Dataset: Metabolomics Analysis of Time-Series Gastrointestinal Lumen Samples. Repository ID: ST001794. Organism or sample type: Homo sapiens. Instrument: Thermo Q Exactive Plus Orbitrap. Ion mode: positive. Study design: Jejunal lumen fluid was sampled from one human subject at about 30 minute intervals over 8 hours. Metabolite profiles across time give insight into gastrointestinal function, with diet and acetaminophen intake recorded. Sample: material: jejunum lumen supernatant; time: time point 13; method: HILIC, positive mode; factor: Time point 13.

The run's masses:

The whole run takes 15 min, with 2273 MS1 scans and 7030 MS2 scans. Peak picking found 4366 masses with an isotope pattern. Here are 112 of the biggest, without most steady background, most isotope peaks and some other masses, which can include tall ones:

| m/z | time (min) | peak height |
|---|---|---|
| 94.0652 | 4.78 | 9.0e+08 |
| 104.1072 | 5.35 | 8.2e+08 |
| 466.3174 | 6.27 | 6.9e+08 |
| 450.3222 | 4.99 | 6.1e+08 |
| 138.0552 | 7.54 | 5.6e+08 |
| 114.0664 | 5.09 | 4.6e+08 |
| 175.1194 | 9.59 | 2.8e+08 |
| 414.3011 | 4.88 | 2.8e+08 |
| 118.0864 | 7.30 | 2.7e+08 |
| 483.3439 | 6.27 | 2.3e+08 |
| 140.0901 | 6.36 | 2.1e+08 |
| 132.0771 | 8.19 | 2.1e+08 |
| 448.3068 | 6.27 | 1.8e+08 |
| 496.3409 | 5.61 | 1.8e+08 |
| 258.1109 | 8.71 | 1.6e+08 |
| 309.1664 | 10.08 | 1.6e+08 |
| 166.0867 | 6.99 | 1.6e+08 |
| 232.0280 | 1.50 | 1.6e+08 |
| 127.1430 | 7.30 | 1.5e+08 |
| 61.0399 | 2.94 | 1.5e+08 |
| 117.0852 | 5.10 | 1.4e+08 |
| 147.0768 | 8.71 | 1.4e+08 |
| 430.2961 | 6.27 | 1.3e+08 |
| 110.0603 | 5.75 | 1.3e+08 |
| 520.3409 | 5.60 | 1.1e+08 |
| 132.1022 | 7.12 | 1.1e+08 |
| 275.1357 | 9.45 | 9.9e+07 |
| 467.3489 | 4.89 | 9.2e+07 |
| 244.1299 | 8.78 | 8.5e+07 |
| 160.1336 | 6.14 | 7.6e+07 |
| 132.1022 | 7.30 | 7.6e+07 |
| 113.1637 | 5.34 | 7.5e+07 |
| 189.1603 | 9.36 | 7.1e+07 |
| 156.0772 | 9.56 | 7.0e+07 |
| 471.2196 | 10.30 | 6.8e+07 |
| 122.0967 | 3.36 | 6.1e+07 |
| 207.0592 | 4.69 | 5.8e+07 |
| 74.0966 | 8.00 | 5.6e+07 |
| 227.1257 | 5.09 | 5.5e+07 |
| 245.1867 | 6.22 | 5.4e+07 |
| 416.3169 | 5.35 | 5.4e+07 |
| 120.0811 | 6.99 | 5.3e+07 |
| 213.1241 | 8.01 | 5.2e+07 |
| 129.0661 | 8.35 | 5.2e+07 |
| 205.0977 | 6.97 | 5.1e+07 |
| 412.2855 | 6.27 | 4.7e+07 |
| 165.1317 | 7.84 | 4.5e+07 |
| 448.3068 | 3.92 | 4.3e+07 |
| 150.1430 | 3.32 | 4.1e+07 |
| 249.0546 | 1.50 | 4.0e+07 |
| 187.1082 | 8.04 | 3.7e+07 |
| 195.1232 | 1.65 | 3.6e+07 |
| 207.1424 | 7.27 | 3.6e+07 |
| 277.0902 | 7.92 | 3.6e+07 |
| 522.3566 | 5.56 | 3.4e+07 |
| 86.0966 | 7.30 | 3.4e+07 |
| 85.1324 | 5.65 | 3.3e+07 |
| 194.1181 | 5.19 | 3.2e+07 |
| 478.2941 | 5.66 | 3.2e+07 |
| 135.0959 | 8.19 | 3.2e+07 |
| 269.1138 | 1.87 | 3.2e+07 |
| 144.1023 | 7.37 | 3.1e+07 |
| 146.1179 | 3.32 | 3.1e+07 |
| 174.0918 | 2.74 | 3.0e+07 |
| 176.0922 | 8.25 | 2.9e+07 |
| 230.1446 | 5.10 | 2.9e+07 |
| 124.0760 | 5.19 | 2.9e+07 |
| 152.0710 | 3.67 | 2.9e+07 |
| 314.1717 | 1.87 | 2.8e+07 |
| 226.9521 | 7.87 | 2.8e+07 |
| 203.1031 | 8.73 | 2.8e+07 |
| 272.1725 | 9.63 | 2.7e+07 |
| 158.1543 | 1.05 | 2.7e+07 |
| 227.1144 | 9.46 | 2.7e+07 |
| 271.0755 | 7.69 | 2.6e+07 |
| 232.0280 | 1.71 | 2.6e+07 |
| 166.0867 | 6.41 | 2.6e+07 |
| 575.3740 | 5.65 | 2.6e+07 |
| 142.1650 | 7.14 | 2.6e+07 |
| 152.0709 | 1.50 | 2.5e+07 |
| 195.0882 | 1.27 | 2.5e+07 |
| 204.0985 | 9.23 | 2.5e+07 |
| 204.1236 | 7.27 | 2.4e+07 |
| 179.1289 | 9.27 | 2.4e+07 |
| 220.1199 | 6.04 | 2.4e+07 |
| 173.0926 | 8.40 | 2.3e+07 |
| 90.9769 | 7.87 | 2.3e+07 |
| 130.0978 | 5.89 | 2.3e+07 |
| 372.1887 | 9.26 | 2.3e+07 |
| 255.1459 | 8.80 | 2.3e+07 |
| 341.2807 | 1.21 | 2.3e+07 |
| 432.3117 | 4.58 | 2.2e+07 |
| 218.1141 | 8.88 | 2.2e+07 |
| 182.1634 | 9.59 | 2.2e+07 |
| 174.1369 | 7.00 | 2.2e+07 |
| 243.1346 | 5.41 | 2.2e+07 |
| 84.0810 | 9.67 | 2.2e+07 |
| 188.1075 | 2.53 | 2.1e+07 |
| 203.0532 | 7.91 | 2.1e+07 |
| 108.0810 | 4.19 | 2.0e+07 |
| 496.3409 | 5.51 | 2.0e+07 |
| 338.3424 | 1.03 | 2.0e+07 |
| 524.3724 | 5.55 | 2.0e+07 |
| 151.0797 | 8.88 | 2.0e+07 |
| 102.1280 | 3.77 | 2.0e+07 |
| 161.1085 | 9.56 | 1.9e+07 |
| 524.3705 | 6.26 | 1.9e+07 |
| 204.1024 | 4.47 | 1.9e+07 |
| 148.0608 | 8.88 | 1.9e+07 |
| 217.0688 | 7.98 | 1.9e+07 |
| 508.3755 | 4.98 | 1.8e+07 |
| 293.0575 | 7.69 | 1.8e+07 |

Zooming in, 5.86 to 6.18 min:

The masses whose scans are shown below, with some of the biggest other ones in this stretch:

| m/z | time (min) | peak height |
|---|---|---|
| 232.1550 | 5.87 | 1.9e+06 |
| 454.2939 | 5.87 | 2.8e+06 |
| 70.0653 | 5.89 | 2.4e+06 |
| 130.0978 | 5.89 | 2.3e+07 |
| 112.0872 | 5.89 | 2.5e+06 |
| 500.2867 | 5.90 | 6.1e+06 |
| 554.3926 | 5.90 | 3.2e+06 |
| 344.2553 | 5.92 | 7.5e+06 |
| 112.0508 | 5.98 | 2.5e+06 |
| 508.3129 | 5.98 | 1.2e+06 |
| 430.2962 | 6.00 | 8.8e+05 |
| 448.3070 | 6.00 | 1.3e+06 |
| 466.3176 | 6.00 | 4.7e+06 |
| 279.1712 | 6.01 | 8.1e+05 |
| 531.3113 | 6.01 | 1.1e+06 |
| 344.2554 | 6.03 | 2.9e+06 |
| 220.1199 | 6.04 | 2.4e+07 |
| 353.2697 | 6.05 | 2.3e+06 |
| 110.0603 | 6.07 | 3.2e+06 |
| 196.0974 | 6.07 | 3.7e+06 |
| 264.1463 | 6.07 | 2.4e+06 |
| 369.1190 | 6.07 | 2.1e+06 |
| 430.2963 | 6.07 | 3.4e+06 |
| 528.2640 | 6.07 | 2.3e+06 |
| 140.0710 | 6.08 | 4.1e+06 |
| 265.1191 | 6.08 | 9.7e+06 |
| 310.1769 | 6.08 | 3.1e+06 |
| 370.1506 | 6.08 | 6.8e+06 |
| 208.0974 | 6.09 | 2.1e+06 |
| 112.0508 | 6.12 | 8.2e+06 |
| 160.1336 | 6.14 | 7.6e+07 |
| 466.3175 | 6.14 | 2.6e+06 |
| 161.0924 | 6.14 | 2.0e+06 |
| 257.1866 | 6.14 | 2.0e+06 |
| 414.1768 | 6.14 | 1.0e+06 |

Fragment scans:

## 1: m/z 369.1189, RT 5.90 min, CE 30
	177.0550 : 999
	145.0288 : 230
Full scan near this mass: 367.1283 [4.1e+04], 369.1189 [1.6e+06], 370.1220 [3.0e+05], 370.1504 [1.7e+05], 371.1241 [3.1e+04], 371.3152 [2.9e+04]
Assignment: [M+H]+ of C17H20O9; probably 3-O-Feruloylquinic acid, COc1cc(C=CC(=O)OC2CC(O)(C(=O)O)CC(O)C2O)ccc1O or a near isomer.
Ranked candidates for C17H20O9 [M+H]+:
- 32% 3-O-Feruloylquinic acid, COc1cc(C=CC(=O)OC2CC(O)(C(=O)O)CC(O)C2O)ccc1O
- 27% Methyl chlorogenate, COC(=O)C1(O)CC(O)C(O)C(OC(=O)C=Cc2ccc(O)c(O)c2)C1
- 17% 4-Feruloylquinic acid, COc1cc(C=CC(=O)OC2C(O)CC(O)(C(=O)O)CC2O)ccc1O
- 3% COC(=O)C1OCC(OC(=O)C=Cc2ccc(O)c(OC)c2)C(O)C1O
- 21% not listed
Assigned peaks:
- 177.0550: C10H9O3+
- 145.0288: C9H5O2+

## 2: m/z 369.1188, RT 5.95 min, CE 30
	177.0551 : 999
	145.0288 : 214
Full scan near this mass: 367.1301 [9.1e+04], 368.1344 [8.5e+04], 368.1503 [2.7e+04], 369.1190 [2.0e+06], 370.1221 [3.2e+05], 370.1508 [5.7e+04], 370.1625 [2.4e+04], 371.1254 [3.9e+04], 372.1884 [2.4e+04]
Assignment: [M+H]+ of C17H20O9; probably 3-O-Feruloylquinic acid, COc1cc(C=CC(=O)OC2CC(O)(C(=O)O)CC(O)C2O)ccc1O or a near isomer.
Ranked candidates for C17H20O9 [M+H]+:
- 32% 3-O-Feruloylquinic acid, COc1cc(C=CC(=O)OC2CC(O)(C(=O)O)CC(O)C2O)ccc1O
- 27% Methyl chlorogenate, COC(=O)C1(O)CC(O)C(O)C(OC(=O)C=Cc2ccc(O)c(O)c2)C1
- 17% 4-Feruloylquinic acid, COc1cc(C=CC(=O)OC2C(O)CC(O)(C(=O)O)CC2O)ccc1O
- 3% COC(=O)C1OCC(OC(=O)C=Cc2ccc(O)c(OC)c2)C(O)C1O
- 21% not listed
Assigned peaks:
- 177.0551: C10H9O3+
- 145.0288: C9H5O2+

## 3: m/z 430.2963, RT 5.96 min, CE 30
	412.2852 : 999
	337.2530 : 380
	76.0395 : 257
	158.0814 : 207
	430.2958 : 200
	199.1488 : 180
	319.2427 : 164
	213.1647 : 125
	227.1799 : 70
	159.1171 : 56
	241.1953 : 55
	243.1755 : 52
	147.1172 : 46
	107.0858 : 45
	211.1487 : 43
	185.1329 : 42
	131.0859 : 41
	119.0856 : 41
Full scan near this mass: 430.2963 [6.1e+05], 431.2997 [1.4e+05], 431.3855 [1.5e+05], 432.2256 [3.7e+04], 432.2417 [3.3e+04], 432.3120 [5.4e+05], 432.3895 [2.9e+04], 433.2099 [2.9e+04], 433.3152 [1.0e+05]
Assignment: Composition C26H40NO4+; not identified further. Class: Steroids and steroid derivatives.
Assigned peaks:
- 430.2958: C26H40NO4+ precursor
- 412.2852: C26H38NO3+ (loss of H2O)
- 337.2530: C24H33O+ (loss of C2H7NO3)
- 319.2427: C24H31+
- 243.1755: C17H23O+
- 241.1953: C18H25+
- 227.1799: C17H23+
- 213.1647: C16H21+
- 211.1487: C16H19+
- 199.1488: C15H19+
- 185.1329: C14H17+
- 159.1171: C12H15+
- 158.0814: C7H12NO3+
- 147.1172: C11H15+
- 131.0859: C10H11+
- 119.0856: C9H11+
- 107.0858: C8H11+
- 76.0395: C2H6NO2+

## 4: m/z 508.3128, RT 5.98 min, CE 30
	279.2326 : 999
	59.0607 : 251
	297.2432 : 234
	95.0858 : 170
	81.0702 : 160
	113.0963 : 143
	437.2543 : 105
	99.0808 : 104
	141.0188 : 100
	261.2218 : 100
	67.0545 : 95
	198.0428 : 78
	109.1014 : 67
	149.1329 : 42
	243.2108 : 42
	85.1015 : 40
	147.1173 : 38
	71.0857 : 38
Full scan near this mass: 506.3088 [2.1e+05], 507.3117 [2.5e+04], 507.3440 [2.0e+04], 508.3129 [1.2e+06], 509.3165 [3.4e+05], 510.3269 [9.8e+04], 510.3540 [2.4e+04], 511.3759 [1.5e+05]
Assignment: Likely formula C24H42O10 ([M+NH4]+, ion C24H46NO10+). Class: Fatty Acyls. This scan alone may not settle the call.
Ranked candidates for C24H42O10 [M+NH4]+:
- 7% 12-O-Glucuronoside-13-hydroxyoctadec-9Z-enoate, CCCCCC(OC1OC(C(=O)O)C(O)C(O)C1O)C(O)CC=CCCCCCCCC(=O)O
- 6% 9-Hydroxy-10-O-glucuronoside-12Z-octadecenoate, CCCCCC=CCC(OC1OC(C(=O)O)C(O)C(O)C1O)C(O)CCCCCCCC(=O)O
- 4% 12-Hydroxy-13-O-glucuronoside-octadec-9Z-enoate, CCCCCC(O)C(CC=CCCCCCCCC(=O)O)OC1OC(C(=O)O)C(O)C(O)C1O
- 3% 10-Hydroxy-octadec-12Z-enoate-9-glucuronide, CCCCCC=CCC(O)C(CCCCCCCC(=O)O)OC1OC(C(=O)O)C(O)C(O)C1O
- 80% not listed
Assigned peaks:
- 437.2543: C24H37O7+
- 297.2432: C18H33O3+
- 279.2326: C18H31O2+
- 261.2218: C18H29O+
- 243.2108: C18H27+
- 149.1329: C11H17+
- 141.0188: C6H5O4+
- 113.0963: C7H13O+
- 109.1014: C8H13+
- 99.0808: C6H11O+
- 95.0858: C7H11+
- 81.0702: C6H9+
- 67.0545: C5H7+

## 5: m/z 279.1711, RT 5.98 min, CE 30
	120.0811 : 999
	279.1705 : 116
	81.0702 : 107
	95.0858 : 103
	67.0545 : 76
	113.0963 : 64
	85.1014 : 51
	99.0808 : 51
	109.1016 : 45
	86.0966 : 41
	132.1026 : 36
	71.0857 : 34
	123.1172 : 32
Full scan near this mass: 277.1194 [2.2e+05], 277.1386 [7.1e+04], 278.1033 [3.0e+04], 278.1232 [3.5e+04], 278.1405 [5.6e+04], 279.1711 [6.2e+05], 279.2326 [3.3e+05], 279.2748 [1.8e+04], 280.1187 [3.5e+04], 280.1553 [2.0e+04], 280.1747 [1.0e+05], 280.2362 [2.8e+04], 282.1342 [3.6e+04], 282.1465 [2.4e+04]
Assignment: Likely formula C15H22N2O3 ([M+H]+, ion C15H23N2O3+).
Assigned peaks:
- 279.1705: C15H23N2O3+ precursor
- 120.0811: C8H10N+
- 113.0963: C7H13O+
- 109.1016: C8H13+
- 99.0808: C6H11O+
- 95.0858: C7H11+
- 86.0966: C5H12N+
- 85.1014: C6H13+
- 81.0702: C6H9+
- 67.0545: C5H7+

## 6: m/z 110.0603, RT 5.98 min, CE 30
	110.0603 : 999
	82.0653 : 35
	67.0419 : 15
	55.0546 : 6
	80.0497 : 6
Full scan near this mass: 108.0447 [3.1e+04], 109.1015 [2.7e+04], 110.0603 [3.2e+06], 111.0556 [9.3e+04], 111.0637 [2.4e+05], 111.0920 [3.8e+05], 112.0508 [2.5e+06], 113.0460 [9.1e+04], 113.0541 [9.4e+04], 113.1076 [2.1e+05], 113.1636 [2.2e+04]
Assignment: Likely formula C6H7NO ([M+H]+, ion C6H8NO+).
Ranked candidates for C6H7NO [M+H]+:
- 46% Cn1cccc1C=O
- 6% 6-Methyl-3-hydroxypyridine, Cc1ccc(O)cn1
- 3% 3-Hydroxy-2-methylpyridine, Cc1ncccc1O
- 45% not listed
Assigned peaks:
- 110.0603: C6H8NO+ precursor
- 82.0653: C5H8N+ (loss of CO)
- 80.0497: C5H6N+ (loss of CH2O)
- 55.0546: C4H7+ (loss of C2HNO)

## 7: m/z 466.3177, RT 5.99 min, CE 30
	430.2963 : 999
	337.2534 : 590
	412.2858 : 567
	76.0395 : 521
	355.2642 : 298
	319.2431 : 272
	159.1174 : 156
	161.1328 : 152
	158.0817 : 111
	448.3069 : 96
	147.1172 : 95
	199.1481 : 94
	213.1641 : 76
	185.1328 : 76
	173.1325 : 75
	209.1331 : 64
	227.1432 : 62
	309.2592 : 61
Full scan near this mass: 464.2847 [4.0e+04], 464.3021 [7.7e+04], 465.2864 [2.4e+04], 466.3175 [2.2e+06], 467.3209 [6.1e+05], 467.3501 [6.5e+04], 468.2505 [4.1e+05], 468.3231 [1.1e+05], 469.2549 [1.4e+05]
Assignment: Tentatively glycohyocholic acid, CC(CCC(=O)NCC(=O)O)C1CCC2C3C(O)C(O)C4CC(O)CCC4(C)C3CCC12C (C26H43NO6, [M+H]+). Class: Steroids and steroid derivatives.
Ranked candidates for C26H43NO6 [M+H]+:
- 69% glycohyocholic acid, CC(CCC(=O)NCC(=O)O)C1CCC2C3C(O)C(O)C4CC(O)CCC4(C)C3CCC12C
- 31% not listed
Assigned peaks:
- 448.3069: C26H42NO5+ (loss of H2O)
- 430.2963: C26H40NO4+ (loss of 2 H2O)
- 412.2858: C26H38NO3+ (loss of 3 H2O)
- 355.2642: C24H35O2+
- 337.2534: C24H33O+
- 319.2431: C24H31+
- 309.2592: C23H33+
- 227.1432: C16H19O+
- 213.1641: C16H21+
- 209.1331: C16H17+
- 199.1481: C15H19+
- 185.1328: C14H17+
- 173.1325: C13H17+
- 161.1328: C12H17+
- 159.1174: C12H15+
- 158.0817: C7H12NO3+
- 147.1172: C11H15+
- 76.0395: C2H6NO2+

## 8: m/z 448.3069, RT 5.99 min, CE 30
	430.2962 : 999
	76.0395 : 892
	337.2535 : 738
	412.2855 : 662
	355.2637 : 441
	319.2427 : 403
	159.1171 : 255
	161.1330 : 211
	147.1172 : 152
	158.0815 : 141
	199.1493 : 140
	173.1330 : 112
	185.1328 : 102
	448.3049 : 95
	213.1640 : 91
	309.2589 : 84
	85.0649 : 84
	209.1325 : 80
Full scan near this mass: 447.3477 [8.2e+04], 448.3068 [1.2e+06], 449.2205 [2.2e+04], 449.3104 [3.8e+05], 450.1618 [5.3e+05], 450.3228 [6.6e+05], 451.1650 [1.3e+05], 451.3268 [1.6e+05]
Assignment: glycocholic acid, CC(CCC(=O)NCC(=O)O)C1CCC2C3C(O)CC4CC(O)CCC4(C)C3CC(O)C12C or a close isomer (C26H43NO6, [M+H-H2O]+).
Ranked candidates for C26H43NO6 [M+H-H2O]+:
- 49% glycocholic acid, CC(CCC(=O)NCC(=O)O)C1CCC2C3C(O)CC4CC(O)CCC4(C)C3CC(O)C12C
- 5% CC(CCC(=O)NCC(=O)O)C1CCC2C3(O)CCC4CC(O)CCC4(C)C3CC(O)C12C
- 46% not listed
Assigned peaks:
- 448.3049: C26H42NO5+ precursor
- 430.2962: C26H40NO4+ (loss of H2O)
- 412.2855: C26H38NO3+ (loss of 2 H2O)
- 355.2637: C24H35O2+ (loss of C2H7NO3)
- 337.2535: C24H33O+
- 319.2427: C24H31+
- 309.2589: C23H33+
- 213.1640: C16H21+
- 209.1325: C16H17+
- 199.1493: C15H19+
- 185.1328: C14H17+
- 173.1330: C13H17+
- 161.1330: C12H17+
- 159.1171: C12H15+
- 158.0815: C7H12NO3+
- 147.1172: C11H15+
- 85.0649: C5H9O+
- 76.0395: C2H6NO2+

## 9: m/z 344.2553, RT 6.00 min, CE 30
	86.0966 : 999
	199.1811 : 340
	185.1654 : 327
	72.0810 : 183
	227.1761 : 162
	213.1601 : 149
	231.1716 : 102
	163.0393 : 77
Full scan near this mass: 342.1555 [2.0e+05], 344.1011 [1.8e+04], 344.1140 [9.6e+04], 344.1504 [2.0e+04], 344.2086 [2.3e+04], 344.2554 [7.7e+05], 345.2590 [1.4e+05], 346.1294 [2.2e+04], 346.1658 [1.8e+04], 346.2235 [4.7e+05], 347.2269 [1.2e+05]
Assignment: Tentatively Val-Leu-Ile, CCC(C)C(NC(=O)C(CC(C)C)NC(=O)C(N)C(C)C)C(=O)O or a related isomer (C17H33N3O4, [M+H]+).
Assigned peaks:
- 231.1716: C11H23N2O3+
- 227.1761: C12H23N2O2+
- 213.1601: C11H21N2O2+
- 199.1811: C11H23N2O+
- 185.1654: C10H21N2O+
- 163.0393: C9H7O3+
- 86.0966: C5H12N+
- 72.0810: C4H10N+

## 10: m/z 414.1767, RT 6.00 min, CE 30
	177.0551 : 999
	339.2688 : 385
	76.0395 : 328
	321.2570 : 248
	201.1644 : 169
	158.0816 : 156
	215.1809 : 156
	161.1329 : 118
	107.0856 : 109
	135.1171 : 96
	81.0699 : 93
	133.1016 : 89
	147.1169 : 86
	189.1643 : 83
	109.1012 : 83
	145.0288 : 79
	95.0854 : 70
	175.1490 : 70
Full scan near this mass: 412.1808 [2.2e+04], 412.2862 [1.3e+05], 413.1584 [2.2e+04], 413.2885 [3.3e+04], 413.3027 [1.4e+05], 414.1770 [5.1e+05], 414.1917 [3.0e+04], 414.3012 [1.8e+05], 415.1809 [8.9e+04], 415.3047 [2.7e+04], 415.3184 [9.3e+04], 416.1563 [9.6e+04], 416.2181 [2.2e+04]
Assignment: Ion formula probably C19H28NO9+. This scan alone may not settle the call.
Assigned peaks:
- 215.1809: C16H23+
- 201.1644: C15H21+
- 189.1643: C14H21+
- 177.0551: C10H9O3+
- 175.1490: C13H19+
- 161.1329: C12H17+
- 158.0816: C7H12NO3+
- 147.1169: C11H15+
- 145.0288: C9H5O2+
- 135.1171: C10H15+
- 133.1016: C10H13+
- 109.1012: C8H13+
- 107.0856: C8H11+
- 95.0854: C7H11+
- 81.0699: C6H9+

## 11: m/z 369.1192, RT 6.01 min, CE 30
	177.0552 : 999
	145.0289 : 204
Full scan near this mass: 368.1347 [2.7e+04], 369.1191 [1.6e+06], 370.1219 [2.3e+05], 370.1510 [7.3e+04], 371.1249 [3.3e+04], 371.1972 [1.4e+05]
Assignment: [M+H]+ of C17H20O9; probably 3-O-Feruloylquinic acid, COc1cc(C=CC(=O)OC2CC(O)(C(=O)O)CC(O)C2O)ccc1O or a near isomer.
Ranked candidates for C17H20O9 [M+H]+:
- 21% 3-O-Feruloylquinic acid, COc1cc(C=CC(=O)OC2CC(O)(C(=O)O)CC(O)C2O)ccc1O
- 79% not listed
Assigned peaks:
- 177.0552: C10H9O3+
- 145.0289: C9H5O2+

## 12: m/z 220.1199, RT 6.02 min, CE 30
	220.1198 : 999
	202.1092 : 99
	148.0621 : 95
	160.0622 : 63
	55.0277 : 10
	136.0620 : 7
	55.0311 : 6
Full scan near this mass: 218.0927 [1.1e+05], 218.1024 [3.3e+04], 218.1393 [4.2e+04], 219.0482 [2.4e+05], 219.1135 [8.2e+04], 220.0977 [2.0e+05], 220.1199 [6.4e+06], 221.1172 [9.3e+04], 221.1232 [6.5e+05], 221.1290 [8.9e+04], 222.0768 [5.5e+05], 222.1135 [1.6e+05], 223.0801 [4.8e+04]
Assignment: Likely Zeatin, CC(=CCNc1nc[nH]c2ncnc1-2)CO (C10H13N5O, [M+H]+). Class: Imidazopyrimidines.
Ranked candidates for C10H13N5O [M+H]+:
- 87% Zeatin, CC(=CCNc1nc[nH]c2ncnc1-2)CO
- 13% not listed
Assigned peaks:
- 220.1198: C10H14N5O+ precursor
- 202.1092: C10H12N5+ (loss of H2O)
- 160.0622: C7H6N5+ (loss of C3H8O)
- 148.0621: C6H6N5+ (loss of C4H8O)
- 136.0620: C5H6N5+ protonated adenine

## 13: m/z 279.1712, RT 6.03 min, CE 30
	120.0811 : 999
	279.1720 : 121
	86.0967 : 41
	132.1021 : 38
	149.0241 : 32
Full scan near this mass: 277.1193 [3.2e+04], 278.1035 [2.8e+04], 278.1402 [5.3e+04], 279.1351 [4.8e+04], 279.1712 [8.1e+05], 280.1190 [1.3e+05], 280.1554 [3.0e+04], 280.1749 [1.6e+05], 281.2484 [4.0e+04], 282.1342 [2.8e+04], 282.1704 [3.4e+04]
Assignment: Tentatively H-Phe-Leu-OH, CC(C)CC(NC(=O)C(N)Cc1ccccc1)C(=O)O or a related isomer (C15H22N2O3, [M+H]+).
Assigned peaks:
- 279.1720: C15H23N2O3+ precursor
- 120.0811: C8H10N+
- 86.0967: C5H12N+

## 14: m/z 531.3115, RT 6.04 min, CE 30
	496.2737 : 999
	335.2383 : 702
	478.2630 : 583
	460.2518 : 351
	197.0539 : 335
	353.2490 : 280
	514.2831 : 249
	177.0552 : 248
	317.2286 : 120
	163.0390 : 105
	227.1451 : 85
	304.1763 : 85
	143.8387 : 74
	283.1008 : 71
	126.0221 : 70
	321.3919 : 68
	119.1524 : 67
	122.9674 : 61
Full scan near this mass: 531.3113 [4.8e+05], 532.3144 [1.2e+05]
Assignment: Ion formula probably C26H47N2O7S+. This ion alone may not settle the call.
Assigned peaks:
- 514.2831: C26H44NO7S+ (loss of NH3)
- 496.2737: C26H42NO6S+ (loss of H2O + NH3)
- 478.2630: C26H40NO5S+ (loss of 2 H2O + NH3)
- 460.2518: C26H38NO4S+
- 353.2490: C24H33O2+
- 335.2383: C24H31O+
- 304.1763: C14H26NO6+
- 283.1008: C14H19O4S+
- 177.0552: C10H9O3+
- 163.0390: C9H7O3+
- 126.0221: C2H8NO3S+

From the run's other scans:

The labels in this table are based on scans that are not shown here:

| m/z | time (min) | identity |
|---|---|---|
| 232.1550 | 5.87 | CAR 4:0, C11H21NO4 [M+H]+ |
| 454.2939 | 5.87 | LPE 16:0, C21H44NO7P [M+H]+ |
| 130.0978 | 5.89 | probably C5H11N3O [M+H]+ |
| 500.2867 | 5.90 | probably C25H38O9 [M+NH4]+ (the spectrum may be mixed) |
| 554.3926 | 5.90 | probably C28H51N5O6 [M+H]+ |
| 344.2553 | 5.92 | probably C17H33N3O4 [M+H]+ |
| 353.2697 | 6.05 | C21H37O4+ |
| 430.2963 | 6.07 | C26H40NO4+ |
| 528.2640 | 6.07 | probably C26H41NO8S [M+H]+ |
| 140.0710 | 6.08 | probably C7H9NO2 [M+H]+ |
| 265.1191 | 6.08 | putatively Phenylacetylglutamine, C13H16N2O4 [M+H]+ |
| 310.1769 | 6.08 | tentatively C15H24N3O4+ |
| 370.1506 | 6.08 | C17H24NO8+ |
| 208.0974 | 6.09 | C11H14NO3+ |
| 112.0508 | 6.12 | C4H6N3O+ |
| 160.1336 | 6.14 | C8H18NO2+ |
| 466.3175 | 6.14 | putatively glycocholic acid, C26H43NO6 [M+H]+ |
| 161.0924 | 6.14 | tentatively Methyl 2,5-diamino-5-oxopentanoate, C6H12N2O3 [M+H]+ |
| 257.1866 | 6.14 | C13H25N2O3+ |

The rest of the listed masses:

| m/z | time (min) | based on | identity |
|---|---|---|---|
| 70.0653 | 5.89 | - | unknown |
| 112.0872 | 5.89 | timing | probably [M+H-H2O]+ of the molecule that gives 130.0978 (C5H11N3O) |
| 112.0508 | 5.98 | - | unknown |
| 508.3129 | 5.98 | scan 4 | probably C24H42O10 [M+NH4]+ |
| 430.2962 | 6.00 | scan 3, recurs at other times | C26H40NO4+ (perhaps background, or a peak's tail) |
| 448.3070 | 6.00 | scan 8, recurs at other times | glycocholic acid or an isomer, C26H43NO6 [M+H-H2O]+ (perhaps background, or a peak's tail) |
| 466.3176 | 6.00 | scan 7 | tentatively glycohyocholic acid, C26H43NO6 [M+H]+ |
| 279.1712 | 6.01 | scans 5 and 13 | tentatively H-Phe-Leu-OH or an isomer, C15H22N2O3 [M+H]+ |
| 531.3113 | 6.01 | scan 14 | tentatively C26H47N2O7S+ |
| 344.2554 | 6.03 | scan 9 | tentatively Val-Leu-Ile or an isomer, C17H33N3O4 [M+H]+ |
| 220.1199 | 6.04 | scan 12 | likely Zeatin, C10H13N5O [M+H]+ |
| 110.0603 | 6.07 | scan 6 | probably C6H7NO [M+H]+ |
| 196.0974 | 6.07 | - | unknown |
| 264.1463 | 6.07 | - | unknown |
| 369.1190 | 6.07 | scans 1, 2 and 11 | likely 3-O-Feruloylquinic acid or an isomer, C17H20O9 [M+H]+ |
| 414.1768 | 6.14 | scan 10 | tentatively C19H28NO9+ |

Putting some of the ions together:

- At 5.89 min, 2 masses probably come from one molecule, C5H11N3O: 130.0978 [M+H]+ and 112.0872 [M+H-H2O]+.